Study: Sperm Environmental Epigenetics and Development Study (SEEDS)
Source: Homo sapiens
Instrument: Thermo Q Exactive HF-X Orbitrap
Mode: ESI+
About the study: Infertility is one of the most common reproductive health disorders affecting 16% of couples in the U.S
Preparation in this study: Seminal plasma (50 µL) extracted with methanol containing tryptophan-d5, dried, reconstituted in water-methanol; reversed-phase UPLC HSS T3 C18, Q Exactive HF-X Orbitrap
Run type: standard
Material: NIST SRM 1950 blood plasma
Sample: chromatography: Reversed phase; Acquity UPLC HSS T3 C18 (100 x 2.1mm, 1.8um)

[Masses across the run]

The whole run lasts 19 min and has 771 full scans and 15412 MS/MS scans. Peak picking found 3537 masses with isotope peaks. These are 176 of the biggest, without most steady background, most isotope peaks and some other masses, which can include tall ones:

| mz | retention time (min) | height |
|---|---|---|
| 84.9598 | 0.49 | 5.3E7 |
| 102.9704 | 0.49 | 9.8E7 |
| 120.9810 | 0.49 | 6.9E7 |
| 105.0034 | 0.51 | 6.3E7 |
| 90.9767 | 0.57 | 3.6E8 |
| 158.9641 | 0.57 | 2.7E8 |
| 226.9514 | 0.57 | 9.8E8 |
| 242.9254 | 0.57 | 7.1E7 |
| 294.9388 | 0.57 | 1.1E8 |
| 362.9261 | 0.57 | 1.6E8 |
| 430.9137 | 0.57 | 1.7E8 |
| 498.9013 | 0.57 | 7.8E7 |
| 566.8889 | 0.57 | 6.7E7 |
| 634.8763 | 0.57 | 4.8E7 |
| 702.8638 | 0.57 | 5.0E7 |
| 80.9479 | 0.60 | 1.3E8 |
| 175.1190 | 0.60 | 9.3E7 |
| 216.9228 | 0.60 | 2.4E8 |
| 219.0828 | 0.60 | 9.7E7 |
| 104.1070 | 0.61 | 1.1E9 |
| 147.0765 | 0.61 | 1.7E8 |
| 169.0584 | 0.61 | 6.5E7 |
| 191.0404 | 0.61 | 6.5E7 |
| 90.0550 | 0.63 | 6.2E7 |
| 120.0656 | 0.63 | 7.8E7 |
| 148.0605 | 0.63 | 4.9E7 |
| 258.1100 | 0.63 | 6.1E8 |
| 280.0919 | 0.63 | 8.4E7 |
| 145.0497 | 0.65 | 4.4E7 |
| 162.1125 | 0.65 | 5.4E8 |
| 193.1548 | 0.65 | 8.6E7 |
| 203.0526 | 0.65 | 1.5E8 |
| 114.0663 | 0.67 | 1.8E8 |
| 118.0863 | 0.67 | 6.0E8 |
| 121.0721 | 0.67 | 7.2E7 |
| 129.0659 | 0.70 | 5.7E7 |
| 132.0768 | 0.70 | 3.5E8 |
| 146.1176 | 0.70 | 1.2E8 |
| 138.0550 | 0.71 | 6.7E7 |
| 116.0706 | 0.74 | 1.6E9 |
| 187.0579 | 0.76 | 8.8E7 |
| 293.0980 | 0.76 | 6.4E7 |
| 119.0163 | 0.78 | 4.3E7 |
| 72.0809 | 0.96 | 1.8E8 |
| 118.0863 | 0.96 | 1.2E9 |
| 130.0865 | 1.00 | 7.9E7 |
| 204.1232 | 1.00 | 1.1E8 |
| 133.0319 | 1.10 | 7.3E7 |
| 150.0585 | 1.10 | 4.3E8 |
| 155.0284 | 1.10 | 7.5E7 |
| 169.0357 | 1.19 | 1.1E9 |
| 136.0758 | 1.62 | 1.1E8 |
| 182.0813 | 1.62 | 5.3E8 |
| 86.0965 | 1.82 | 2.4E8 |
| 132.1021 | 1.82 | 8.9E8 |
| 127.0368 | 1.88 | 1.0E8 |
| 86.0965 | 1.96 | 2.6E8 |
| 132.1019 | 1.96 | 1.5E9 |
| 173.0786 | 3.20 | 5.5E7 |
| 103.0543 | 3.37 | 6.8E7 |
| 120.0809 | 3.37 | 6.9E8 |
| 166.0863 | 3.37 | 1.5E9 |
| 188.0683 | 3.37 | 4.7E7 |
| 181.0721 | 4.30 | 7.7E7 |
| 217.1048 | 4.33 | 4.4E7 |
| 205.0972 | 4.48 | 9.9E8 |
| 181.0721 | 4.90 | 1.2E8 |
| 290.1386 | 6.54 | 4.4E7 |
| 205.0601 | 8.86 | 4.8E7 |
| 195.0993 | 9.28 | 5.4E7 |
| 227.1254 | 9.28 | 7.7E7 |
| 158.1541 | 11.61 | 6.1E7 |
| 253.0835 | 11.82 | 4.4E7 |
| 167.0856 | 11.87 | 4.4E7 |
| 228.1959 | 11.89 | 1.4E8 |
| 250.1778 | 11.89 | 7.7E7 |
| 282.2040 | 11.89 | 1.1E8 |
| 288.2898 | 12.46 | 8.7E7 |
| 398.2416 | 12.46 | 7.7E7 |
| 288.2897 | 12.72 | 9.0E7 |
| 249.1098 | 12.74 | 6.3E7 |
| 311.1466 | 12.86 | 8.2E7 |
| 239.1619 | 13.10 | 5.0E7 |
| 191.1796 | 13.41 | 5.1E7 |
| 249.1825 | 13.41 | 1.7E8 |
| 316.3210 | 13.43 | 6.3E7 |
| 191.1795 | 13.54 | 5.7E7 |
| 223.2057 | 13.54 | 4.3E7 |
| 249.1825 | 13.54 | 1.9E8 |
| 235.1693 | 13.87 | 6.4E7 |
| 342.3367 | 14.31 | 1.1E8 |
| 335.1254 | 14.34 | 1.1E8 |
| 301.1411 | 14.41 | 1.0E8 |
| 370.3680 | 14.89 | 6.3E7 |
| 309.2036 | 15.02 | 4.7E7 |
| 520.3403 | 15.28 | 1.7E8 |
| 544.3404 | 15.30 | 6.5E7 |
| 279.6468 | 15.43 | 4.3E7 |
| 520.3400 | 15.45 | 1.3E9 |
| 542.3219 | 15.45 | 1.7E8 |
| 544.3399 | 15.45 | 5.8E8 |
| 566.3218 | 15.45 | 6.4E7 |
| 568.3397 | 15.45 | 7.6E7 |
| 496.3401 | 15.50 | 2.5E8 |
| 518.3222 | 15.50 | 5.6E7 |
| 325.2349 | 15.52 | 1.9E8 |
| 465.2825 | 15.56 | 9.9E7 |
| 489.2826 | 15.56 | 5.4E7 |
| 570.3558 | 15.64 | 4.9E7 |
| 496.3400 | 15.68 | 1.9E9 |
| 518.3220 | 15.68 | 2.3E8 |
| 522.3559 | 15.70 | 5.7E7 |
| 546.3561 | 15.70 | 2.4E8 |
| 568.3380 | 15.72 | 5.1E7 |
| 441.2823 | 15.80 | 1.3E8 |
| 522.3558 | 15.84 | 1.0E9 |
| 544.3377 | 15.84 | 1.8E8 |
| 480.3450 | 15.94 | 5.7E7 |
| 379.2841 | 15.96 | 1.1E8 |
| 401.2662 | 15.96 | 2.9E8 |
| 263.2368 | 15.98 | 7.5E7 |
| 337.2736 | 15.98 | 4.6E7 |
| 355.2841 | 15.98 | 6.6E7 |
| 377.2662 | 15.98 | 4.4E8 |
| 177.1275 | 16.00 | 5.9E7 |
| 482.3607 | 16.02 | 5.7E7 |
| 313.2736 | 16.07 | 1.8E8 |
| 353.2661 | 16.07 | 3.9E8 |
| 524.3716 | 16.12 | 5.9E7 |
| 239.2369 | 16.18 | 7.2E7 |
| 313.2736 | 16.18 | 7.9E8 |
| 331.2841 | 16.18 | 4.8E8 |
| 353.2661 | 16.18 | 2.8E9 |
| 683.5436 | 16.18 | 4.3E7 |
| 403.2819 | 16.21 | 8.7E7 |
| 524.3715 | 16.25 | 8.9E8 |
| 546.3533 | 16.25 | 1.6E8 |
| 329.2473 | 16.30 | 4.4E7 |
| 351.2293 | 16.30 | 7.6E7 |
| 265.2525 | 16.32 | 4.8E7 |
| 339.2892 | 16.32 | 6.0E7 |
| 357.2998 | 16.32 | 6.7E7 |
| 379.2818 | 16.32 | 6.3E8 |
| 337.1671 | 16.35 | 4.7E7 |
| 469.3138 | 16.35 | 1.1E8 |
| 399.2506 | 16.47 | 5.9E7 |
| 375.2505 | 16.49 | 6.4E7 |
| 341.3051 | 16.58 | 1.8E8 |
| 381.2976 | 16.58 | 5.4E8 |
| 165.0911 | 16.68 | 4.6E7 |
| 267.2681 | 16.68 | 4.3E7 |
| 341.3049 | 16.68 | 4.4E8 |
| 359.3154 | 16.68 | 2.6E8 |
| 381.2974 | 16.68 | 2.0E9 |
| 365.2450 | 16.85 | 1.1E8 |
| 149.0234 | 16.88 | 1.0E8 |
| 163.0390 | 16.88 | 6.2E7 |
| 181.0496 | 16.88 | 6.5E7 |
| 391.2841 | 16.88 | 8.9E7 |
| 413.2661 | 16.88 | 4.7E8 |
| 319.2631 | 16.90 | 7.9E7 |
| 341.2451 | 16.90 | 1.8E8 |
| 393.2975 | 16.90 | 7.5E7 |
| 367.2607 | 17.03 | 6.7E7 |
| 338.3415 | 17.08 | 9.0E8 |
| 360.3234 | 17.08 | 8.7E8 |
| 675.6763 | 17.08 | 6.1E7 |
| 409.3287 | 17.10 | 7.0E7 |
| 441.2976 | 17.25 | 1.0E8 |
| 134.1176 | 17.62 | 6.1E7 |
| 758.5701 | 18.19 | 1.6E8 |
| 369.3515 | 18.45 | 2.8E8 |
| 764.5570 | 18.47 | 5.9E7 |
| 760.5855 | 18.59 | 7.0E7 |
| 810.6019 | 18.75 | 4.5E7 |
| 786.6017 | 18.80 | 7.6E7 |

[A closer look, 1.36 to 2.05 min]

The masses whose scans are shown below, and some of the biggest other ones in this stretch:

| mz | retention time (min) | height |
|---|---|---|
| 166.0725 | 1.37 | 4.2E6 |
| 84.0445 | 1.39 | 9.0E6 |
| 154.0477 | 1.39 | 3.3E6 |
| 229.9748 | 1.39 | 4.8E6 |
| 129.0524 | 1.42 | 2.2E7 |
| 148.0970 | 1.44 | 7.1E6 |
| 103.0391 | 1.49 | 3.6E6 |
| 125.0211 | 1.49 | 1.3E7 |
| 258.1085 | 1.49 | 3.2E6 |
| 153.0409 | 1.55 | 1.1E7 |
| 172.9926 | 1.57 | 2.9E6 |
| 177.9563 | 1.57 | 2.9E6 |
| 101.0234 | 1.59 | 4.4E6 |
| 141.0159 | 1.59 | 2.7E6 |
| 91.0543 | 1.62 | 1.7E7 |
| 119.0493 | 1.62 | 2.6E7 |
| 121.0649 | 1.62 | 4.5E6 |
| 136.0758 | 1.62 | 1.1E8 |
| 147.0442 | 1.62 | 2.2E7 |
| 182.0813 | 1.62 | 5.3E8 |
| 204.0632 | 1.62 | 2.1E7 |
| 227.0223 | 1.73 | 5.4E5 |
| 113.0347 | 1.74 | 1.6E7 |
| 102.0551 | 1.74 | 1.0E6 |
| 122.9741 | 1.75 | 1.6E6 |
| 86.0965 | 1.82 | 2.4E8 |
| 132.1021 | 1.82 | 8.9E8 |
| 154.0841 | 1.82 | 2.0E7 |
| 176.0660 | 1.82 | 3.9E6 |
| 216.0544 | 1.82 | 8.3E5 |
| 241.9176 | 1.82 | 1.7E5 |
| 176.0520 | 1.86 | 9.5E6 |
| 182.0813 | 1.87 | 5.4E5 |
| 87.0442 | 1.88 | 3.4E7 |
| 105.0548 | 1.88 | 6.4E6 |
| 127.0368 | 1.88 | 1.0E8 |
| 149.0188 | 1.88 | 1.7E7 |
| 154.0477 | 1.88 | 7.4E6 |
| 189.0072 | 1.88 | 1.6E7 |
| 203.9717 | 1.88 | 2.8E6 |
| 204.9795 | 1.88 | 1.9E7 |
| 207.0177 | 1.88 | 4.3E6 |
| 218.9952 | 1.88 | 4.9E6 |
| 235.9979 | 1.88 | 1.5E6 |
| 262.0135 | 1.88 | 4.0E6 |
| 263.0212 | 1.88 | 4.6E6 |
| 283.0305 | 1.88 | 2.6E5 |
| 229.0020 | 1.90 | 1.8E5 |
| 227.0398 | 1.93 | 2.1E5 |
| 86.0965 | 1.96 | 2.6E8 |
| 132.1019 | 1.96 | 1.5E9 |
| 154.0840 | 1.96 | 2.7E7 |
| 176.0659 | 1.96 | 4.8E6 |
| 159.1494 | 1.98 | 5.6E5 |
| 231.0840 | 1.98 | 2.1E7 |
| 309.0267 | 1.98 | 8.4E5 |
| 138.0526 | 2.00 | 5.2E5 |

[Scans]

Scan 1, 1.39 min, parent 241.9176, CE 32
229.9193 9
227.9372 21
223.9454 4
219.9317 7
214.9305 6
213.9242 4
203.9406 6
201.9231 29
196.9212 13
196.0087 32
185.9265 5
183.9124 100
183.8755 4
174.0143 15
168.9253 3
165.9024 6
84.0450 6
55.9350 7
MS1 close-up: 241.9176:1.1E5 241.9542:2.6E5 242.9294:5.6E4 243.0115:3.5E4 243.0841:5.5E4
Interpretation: Likely inorganic or metal-containing ion. Estimated probability 0.80. The spectrum may be mixed.

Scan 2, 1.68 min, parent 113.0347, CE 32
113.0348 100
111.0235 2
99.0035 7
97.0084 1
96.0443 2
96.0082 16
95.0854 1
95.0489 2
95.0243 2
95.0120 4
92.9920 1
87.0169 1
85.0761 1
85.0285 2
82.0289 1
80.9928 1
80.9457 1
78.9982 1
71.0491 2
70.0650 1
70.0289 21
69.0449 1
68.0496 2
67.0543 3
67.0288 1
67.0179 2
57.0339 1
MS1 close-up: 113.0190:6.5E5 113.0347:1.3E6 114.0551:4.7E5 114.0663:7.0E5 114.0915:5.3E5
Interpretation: C4H5N2O2+; most likely C4H4N2O2 as [M+H]+. No structure assigned. Estimated probability 0.91. Likely class: Diazines.
Structure candidates for C4H4N2O2 [M+H]+, most likely first: Uracil, O=c1cc[nH]c(=O)[nH]1 36%; other 64%
Annotated peaks: 57.0339 C3H5O+ (loss of CN2O); 67.0288 C3H3N2+ (loss of CH2O2); 69.0449 C3H5N2+ (loss of CO2); 70.0289 C3H4NO+ (loss of HNCO); 95.0243 C4H3N2O+ (loss of H2O); 96.0082 C4H2NO2+ (loss of NH3); 113.0348 C4H5N2O2+ (precursor)

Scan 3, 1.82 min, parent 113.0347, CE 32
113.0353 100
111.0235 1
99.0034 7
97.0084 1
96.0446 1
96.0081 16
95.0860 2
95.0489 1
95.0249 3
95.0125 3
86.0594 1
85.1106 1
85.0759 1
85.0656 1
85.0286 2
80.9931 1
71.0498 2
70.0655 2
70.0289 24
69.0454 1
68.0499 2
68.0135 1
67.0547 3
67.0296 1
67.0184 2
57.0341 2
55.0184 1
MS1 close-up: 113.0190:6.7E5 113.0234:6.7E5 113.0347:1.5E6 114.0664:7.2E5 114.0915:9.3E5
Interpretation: [M+H]+ of C4H4N2O2; best candidate, uncertain: Uracil, O=c1cc[nH]c(=O)[nH]1. Estimated probability 0.67. The spectrum may be mixed.
Structure candidates for C4H4N2O2 [M+H]+, most likely first: Uracil, O=c1cc[nH]c(=O)[nH]1 67%; other 33%
Annotated peaks: 55.0184 C3H3O+ (loss of CH2N2O); 57.0341 C3H5O+ (loss of CN2O); 67.0296 C3H3N2+ (loss of CH2O2); 68.0135 C3H2NO+ (loss of CH3NO); 69.0454 C3H5N2+ (loss of CO2); 70.0289 C3H4NO+ (loss of HNCO); 95.0249 C4H3N2O+ (loss of H2O); 96.0081 C4H2NO2+ (loss of NH3); 113.0353 C4H5N2O2+ (precursor)

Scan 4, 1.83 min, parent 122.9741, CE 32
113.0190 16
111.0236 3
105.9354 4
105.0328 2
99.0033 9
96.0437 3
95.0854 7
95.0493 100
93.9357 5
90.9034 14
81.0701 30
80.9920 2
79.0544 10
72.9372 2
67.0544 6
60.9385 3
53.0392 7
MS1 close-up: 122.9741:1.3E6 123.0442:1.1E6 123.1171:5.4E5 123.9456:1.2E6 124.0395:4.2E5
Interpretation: Unassigned. The spectrum may be mixed.

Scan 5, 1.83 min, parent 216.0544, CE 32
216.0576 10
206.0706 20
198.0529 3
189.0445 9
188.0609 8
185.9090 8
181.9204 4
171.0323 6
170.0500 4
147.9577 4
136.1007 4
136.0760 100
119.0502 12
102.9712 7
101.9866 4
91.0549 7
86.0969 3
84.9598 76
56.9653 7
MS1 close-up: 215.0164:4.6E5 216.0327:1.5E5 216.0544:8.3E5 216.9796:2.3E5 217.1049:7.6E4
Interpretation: Reads as calcium adduct ion (CaC7H14NO4+). A better scan would help confirm this. Estimated probability 0.82.

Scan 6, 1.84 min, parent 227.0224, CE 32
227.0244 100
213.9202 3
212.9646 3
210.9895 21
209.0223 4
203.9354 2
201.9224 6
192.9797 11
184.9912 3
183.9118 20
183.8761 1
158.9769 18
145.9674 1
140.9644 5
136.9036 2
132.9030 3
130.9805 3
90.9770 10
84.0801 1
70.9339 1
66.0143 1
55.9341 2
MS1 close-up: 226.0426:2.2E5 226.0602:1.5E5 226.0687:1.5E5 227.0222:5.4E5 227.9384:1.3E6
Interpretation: Likely inorganic or metal-containing ion. Estimated probability 0.80.

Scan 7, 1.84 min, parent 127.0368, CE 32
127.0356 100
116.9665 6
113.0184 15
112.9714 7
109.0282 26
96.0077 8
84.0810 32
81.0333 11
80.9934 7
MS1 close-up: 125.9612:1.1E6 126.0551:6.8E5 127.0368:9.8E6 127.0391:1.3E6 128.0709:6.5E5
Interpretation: Small ions: 96.0077 C4H2NO2+.

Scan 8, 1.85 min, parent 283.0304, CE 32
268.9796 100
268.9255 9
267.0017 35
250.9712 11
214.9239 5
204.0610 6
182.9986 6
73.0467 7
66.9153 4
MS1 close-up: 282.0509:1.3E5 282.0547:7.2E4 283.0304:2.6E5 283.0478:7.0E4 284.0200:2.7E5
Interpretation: Likely inorganic or metal-containing ion. Estimated probability 0.80.

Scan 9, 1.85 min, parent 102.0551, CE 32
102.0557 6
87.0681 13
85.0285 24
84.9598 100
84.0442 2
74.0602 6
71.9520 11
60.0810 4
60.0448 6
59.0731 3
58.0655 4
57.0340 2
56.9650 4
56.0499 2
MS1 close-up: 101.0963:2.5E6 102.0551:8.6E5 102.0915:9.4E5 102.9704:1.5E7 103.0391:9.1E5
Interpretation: Ion formula C4H8NO2+; adduct and structure open. Some main peaks are unassigned, so the spectrum may be mixed. The spectrum may be mixed.

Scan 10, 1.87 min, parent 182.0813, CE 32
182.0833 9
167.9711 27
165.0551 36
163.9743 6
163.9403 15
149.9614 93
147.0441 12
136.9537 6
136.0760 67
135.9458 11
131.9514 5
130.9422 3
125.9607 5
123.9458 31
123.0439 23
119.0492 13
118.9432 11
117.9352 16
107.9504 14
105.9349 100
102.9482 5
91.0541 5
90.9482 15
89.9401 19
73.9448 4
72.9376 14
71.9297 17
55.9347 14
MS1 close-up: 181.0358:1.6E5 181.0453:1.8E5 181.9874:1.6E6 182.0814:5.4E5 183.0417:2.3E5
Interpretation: C9H12NO3+; most likely C9H11NO3 as [M+H]+. No structure assigned. Some main peaks are unassigned, so the spectrum may be mixed. The spectrum may be mixed.

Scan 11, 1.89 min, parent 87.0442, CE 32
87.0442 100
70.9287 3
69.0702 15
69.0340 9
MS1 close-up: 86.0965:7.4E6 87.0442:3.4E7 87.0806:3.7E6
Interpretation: Ion formula probably C4H7O2+.

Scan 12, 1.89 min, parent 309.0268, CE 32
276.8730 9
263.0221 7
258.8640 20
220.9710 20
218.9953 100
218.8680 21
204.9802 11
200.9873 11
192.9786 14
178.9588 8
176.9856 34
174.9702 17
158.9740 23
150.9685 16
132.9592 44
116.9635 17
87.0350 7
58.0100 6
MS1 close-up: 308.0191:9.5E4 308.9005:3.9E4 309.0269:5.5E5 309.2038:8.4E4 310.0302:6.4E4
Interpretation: Likely inorganic or metal-containing ion. Estimated probability 0.80.

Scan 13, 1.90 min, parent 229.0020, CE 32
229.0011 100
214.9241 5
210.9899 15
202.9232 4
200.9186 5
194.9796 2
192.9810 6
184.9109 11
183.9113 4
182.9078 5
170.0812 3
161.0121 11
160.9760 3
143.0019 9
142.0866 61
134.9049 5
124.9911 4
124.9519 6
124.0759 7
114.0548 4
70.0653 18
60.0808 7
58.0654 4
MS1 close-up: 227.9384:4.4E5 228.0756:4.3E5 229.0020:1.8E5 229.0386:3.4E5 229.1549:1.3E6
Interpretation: Unknown. The spectrum may be mixed.

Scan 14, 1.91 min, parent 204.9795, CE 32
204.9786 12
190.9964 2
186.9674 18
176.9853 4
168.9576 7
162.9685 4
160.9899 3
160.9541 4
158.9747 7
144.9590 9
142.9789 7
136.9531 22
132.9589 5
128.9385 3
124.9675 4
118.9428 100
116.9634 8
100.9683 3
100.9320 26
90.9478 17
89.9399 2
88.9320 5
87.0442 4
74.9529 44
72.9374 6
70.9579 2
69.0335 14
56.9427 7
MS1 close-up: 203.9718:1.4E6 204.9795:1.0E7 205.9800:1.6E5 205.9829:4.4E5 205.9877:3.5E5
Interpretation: Likely inorganic or metal-containing ion. Estimated probability 0.80.

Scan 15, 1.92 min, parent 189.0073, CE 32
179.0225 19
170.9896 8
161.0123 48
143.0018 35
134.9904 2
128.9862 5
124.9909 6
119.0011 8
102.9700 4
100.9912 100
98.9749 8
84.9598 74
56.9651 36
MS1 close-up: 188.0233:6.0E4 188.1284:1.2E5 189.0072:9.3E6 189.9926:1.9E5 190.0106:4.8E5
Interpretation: Reads as calcium adduct ion (CaC5H9O5+). Estimated probability 0.97.

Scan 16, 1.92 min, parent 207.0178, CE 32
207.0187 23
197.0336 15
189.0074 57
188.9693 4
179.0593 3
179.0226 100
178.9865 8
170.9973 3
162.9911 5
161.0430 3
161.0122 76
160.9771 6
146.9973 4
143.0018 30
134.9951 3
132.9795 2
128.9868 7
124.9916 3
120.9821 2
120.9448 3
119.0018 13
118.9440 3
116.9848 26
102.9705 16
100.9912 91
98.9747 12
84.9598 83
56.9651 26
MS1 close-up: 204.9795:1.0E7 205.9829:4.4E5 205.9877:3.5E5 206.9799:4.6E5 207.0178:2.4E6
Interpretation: Reads as calcium adduct ion (CaC5H11O6+). Estimated probability 0.72.

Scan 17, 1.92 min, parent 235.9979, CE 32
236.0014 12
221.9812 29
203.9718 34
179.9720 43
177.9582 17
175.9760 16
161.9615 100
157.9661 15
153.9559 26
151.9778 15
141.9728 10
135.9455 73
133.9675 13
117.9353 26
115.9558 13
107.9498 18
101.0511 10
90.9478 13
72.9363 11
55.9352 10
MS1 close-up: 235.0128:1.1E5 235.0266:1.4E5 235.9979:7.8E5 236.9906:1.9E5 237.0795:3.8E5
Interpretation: Likely inorganic or metal-containing ion. Estimated probability 0.80.

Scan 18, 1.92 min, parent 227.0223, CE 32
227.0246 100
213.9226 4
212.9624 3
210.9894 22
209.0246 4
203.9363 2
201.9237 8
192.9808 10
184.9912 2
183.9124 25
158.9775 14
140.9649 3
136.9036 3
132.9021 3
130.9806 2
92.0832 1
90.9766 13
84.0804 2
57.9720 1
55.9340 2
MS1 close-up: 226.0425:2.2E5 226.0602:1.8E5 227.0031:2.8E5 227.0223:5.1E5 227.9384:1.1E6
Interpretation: Likely inorganic or metal-containing ion. Estimated probability 0.80. The spectrum may be mixed.

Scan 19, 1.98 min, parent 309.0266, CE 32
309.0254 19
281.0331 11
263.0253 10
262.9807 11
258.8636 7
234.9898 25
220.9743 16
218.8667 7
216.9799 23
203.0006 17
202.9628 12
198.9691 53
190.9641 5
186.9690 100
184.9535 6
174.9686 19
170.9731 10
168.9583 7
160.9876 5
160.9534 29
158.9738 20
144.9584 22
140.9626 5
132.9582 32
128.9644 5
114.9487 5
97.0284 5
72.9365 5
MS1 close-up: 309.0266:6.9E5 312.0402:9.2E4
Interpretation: Likely inorganic or metal-containing ion. Estimated probability 0.80.

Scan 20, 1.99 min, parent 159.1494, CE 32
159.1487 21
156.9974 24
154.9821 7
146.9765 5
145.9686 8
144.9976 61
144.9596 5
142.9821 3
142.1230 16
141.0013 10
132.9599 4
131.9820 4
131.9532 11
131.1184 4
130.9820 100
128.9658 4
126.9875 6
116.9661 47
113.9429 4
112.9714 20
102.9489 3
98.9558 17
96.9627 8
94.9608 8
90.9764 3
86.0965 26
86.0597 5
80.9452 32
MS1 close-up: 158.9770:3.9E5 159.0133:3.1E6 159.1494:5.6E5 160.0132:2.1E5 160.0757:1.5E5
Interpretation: Ion formula probably C8H19N2O+. The spectrum may be mixed.

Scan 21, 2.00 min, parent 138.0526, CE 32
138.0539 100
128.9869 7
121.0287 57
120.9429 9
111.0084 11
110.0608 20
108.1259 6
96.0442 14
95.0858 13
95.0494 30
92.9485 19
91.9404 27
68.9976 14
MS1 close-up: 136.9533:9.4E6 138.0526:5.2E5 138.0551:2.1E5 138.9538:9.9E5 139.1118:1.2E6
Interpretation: Small ions: 96.0442 C5H6NO+. The spectrum may be mixed.

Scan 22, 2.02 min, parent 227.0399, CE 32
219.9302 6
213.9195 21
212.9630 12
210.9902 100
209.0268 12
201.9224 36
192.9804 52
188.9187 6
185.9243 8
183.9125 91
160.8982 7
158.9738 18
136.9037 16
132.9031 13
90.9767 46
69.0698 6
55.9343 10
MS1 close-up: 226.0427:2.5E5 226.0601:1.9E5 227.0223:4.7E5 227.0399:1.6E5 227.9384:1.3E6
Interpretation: Likely inorganic or metal-containing ion. Estimated probability 0.80. The spectrum may be mixed.

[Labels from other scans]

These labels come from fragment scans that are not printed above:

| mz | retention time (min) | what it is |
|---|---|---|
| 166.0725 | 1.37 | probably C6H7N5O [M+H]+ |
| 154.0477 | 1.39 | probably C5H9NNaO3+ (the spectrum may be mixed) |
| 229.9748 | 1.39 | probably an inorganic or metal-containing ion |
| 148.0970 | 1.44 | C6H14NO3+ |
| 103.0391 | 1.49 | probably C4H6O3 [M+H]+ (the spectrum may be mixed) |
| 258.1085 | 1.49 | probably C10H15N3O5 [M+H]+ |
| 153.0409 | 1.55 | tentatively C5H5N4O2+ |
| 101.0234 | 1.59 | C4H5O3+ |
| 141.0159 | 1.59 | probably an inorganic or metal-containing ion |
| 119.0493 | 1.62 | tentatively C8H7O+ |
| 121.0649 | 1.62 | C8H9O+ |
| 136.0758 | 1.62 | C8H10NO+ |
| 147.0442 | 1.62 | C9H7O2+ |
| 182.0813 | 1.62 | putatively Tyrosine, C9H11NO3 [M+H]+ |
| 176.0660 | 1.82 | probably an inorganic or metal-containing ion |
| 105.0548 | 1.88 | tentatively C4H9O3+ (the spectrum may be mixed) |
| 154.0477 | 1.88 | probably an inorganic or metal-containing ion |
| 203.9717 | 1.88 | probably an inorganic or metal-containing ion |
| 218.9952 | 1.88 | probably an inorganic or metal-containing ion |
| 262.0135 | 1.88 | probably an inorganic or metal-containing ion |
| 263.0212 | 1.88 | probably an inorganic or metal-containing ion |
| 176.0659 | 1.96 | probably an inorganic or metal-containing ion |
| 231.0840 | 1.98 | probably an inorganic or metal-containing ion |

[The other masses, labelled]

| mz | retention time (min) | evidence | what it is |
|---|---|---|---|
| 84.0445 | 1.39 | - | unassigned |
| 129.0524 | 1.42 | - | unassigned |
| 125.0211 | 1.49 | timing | probably [M+Na]+ of the molecule that gives 103.0391 (C4H6O3) |
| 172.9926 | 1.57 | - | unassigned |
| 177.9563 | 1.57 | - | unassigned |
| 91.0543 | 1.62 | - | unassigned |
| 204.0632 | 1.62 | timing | probably [M+Na]+ of the molecule that gives 182.0813 (putatively Tyrosine) |
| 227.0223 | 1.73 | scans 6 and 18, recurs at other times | probably an inorganic or metal-containing ion (perhaps background, or a peak's tail) |
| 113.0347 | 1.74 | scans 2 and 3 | tentatively Uracil, C4H4N2O2 [M+H]+ (the spectrum may be mixed) |
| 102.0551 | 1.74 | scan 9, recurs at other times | probably C4H8NO2+ (the spectrum may be mixed) (perhaps background, or a peak's tail) |
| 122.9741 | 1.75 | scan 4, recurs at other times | unassigned (perhaps background, or a peak's tail) |
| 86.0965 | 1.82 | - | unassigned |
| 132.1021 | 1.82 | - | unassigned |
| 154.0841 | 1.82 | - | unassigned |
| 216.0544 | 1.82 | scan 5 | probably a calcium adduct ion |
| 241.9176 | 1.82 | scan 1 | probably an inorganic or metal-containing ion |
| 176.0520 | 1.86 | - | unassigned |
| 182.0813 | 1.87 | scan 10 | probably C9H11NO3 [M+H]+ (the spectrum may be mixed) |
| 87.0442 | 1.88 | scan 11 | tentatively C4H7O2+ |
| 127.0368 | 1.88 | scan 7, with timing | probably [M+Na]+ of the molecule that gives 105.0548 (tentatively C4H8O3) |
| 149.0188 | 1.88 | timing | probably [M+2Na-H]+ of the molecule that gives 105.0548 (tentatively C4H8O3) |
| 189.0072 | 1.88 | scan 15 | probably a calcium adduct ion |
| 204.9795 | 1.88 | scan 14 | probably an inorganic or metal-containing ion |
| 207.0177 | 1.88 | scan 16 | probably a calcium adduct ion |
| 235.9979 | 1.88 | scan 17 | probably an inorganic or metal-containing ion |
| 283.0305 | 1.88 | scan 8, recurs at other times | probably an inorganic or metal-containing ion (perhaps background, or a peak's tail) |
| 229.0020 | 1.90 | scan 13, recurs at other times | unassigned (perhaps background, or a peak's tail) |
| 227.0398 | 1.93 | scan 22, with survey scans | probably an isotope peak of 225.0430 |
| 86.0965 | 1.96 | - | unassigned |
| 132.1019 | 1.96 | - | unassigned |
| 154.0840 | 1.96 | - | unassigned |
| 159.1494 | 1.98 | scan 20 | tentatively C8H19N2O+ (the spectrum may be mixed) |
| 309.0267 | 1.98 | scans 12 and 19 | probably an inorganic or metal-containing ion |
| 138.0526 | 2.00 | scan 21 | unassigned |

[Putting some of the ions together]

- At 1.49 min, 2 masses probably come from one molecule, C4H6O3: 103.0391 [M+H]+ and 125.0211 [M+Na]+.
- At 1.62 min, 2 masses probably come from one molecule, putatively Tyrosine (C9H11NO3): 182.0813 [M+H]+ and 204.0632 [M+Na]+.
- At 1.88 min, 3 masses probably come from one molecule, C4H8O3: 105.0548 [M+H]+, 127.0368 [M+Na]+ and 149.0188 [M+2Na-H]+.